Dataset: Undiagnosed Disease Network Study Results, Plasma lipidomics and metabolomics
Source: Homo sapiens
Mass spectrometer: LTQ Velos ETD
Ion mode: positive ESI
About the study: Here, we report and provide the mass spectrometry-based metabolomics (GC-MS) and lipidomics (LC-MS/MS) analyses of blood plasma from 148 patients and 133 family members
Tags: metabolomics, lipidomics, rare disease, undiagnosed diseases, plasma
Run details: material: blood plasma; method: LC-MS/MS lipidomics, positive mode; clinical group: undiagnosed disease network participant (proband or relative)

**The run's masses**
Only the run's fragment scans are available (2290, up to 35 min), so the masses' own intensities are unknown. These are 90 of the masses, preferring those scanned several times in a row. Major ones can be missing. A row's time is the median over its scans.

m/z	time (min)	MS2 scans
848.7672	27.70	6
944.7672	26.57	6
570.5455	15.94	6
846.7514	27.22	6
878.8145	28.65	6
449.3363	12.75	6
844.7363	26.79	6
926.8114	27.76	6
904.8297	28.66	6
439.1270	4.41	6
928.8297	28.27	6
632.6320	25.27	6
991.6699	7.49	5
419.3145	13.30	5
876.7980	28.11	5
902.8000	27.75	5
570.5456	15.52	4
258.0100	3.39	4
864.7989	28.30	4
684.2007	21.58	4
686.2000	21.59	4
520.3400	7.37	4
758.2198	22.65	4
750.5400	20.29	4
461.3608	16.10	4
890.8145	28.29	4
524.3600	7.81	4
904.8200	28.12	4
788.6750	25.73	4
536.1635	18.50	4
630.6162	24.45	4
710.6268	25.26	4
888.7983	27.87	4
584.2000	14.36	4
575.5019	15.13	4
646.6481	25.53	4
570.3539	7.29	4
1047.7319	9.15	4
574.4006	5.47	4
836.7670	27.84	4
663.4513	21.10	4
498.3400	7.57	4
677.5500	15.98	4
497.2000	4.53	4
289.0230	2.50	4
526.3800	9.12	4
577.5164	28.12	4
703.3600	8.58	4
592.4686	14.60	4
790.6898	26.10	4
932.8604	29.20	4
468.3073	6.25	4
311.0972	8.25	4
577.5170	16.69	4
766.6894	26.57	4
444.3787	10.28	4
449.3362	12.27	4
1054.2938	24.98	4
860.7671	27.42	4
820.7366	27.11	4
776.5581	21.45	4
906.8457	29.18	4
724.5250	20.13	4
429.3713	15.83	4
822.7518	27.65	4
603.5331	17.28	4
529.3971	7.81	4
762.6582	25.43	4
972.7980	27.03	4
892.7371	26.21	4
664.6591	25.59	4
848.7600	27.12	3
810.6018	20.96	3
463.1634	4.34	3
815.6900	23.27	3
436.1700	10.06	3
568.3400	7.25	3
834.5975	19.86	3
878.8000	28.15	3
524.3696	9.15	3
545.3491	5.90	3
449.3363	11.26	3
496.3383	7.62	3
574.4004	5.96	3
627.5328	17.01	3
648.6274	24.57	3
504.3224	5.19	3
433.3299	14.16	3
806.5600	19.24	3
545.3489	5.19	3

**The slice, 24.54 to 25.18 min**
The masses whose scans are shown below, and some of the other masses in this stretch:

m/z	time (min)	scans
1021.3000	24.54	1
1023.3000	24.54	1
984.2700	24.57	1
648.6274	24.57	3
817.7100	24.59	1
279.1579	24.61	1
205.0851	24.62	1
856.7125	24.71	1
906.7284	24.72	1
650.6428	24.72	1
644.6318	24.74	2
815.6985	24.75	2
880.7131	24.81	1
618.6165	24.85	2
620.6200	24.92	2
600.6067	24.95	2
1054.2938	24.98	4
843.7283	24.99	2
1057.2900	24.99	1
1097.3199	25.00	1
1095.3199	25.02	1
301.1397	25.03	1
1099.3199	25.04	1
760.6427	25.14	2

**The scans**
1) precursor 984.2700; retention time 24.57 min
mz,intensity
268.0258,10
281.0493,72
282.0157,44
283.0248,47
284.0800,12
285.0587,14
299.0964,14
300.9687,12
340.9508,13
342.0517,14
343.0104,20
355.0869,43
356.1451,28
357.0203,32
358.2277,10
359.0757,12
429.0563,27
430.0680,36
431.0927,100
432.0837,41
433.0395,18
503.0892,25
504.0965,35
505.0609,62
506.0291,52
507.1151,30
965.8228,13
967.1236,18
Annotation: Likely siloxane background ion. This scan alone may not settle the call.

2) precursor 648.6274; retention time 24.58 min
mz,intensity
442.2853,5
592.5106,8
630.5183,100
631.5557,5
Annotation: Ion formula probably C42H82NO3+. This scan alone may not settle the call. Much of the strong signal is not assigned to this ion.

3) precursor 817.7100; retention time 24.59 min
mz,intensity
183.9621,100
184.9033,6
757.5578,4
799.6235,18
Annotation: Ion formula probably C47H98N2O6P+. This scan alone may not settle the call. Much of the strong signal is not assigned to this ion.

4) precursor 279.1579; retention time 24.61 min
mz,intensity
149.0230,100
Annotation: C16H23O4+; most likely C16H22O4 as [M+H]+. No structure assigned.
Candidates for C16H22O4 [M+H]+, with the chance of each:
Dibutyl phthalate, CCCCOC(=O)c1ccccc1C(=O)OCCCC (27%)
Diisobutyl phthalate, CC(C)COC(=O)c1ccccc1C(=O)OCC(C)C (6%)
Octyl hydrogen phthalate, CCCCCCCCOC(=O)c1ccccc1C(=O)O (6%)
other (61%)
Annotated peaks:
m/z 149.0230 C8H5O3+

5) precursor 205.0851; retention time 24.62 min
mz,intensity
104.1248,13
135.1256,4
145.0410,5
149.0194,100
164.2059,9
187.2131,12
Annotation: Ion formula probably C12H13O3+. This scan alone may not settle the call. Much of the strong signal is not assigned to this ion.

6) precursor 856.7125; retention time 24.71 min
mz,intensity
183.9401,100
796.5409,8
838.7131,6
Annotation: Ion formula probably C50H99NO7P+. This scan alone may not settle the call. Much of the strong signal is not assigned to this ion.

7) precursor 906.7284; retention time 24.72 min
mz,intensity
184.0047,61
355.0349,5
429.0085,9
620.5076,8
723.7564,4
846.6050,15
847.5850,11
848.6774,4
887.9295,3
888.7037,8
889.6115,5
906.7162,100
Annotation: Ion formula probably C54H101NO7P+. This scan alone may not settle the call.

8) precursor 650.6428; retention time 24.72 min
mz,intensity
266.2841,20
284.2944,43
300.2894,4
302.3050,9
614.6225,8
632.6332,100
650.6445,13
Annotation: A weak lead: Cer 42:1;O2, C42H83NO3, [M+H]+.
Annotated peaks:
m/z 650.6445 C42H84NO3+ precursor
m/z 632.6332 C42H82NO2+ (loss of H2O)
m/z 614.6225 C42H80NO+ (loss of 2 H2O)
m/z 302.3050 C18H40NO2+
m/z 300.2894 C18H38NO2+
m/z 284.2944 C18H38NO+
m/z 266.2841 C18H36N+

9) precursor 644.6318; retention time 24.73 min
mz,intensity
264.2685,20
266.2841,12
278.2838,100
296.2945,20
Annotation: Ion formula C43H82NO2+; adduct and structure open.
Annotated peaks:
m/z 296.2945 C19H38NO+
m/z 278.2838 C19H36N+
m/z 266.2841 C18H36N+
m/z 264.2685 C18H34N+

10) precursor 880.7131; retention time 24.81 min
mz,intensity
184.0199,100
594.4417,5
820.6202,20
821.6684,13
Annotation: Ion formula probably C52H99NO7P+. This scan alone may not settle the call. Much of the strong signal is not assigned to this ion.

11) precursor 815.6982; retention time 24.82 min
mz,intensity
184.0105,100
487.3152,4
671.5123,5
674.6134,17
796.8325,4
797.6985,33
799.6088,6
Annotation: Ion formula probably C47H96N2O6P+.

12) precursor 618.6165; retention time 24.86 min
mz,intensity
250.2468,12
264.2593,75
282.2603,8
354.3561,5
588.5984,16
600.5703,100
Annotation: Ion formula probably C41H80NO2+. Much of the strong signal is not assigned to this ion.

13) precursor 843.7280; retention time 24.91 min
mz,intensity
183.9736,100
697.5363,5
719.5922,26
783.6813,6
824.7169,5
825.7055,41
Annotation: Ion formula probably C49H100N2O6P+. This scan alone may not settle the call.

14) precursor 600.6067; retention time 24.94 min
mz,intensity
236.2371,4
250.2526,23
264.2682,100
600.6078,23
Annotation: Ion formula probably C41H78NO+. Another ion of the same compound would help confirm this.
Annotated peaks:
m/z 600.6078 C41H78NO+ precursor
m/z 264.2682 C18H34N+
m/z 250.2526 C17H32N+
m/z 236.2371 C16H30N+

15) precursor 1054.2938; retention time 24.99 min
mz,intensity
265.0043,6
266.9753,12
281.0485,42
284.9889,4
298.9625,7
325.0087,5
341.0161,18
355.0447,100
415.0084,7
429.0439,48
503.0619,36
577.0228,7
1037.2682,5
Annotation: Likely siloxane background ion. This scan alone may not settle the call.

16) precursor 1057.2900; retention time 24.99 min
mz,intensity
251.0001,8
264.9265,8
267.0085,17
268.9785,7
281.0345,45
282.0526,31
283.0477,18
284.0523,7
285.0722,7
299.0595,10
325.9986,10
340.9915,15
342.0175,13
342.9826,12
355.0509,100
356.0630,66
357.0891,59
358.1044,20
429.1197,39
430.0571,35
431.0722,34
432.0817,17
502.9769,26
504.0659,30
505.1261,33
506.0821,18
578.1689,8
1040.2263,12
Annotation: Likely siloxane background ion. This scan alone may not settle the call.

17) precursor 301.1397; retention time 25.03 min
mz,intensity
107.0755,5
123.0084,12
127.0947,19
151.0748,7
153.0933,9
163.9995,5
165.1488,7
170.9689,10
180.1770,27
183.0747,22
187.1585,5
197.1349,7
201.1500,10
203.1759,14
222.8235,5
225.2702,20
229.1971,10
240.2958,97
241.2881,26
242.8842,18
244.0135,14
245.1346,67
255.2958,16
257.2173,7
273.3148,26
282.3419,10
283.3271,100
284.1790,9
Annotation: Ion formula C16H22NaO4+; adduct and structure open. Another ion of the same compound would help confirm this.

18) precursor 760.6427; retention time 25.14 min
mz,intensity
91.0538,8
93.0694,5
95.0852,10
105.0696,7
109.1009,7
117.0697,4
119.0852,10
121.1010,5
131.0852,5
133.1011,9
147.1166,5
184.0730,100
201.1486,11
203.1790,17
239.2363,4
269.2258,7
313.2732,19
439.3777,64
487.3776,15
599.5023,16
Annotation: [M+NH4]+ of TG 44:4, C47H82O6 (rule-based lipid annotation).
Annotated peaks:
m/z 599.5023 C39H67O4+
m/z 487.3776 C31H51O4+
m/z 439.3777 C27H51O4+
m/z 313.2732 C19H37O3+
m/z 269.2258 C20H29+
m/z 239.2363 C16H31O+
m/z 203.1790 C15H23+
m/z 201.1486 C11H21O3+
m/z 147.1166 C11H15+
m/z 133.1011 C10H13+
m/z 131.0852 C10H11+
m/z 121.1010 C9H13+
m/z 119.0852 C9H11+
m/z 117.0697 C9H9+
m/z 109.1009 C8H13+
m/z 105.0696 C8H9+
m/z 95.0852 C7H11+
m/z 93.0694 C7H9+
m/z 91.0538 C7H7+

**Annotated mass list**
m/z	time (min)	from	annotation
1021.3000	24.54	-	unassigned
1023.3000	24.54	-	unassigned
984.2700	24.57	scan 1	probably a siloxane background ion
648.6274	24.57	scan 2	tentatively C42H82NO3+ (the spectrum may be mixed)
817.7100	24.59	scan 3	tentatively C47H98N2O6P+ (the spectrum may be mixed)
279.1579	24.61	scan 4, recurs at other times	probably C16H22O4 [M+H]+ (perhaps background, or a peak's tail)
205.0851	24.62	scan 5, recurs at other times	tentatively C12H13O3+ (the spectrum may be mixed) (perhaps background, or a peak's tail)
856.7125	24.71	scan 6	tentatively C50H99NO7P+ (the spectrum may be mixed)
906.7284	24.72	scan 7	tentatively C54H101NO7P+
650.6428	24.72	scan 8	tentatively Cer 42:1;O2, C42H83NO3 [M+H]+
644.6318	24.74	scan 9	C43H82NO2+
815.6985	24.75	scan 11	tentatively C47H96N2O6P+
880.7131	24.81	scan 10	tentatively C52H99NO7P+ (the spectrum may be mixed)
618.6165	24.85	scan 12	tentatively C41H80NO2+ (the spectrum may be mixed)
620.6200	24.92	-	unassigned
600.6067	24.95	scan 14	tentatively C41H78NO+
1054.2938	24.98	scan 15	probably a siloxane background ion
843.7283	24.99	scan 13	tentatively C49H100N2O6P+
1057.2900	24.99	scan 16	probably a siloxane background ion
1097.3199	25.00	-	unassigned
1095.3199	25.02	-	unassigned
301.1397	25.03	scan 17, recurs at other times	probably C16H22NaO4+ (perhaps background, or a peak's tail)
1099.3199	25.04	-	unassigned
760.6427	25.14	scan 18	TG 44:4, C47H82O6 [M+NH4]+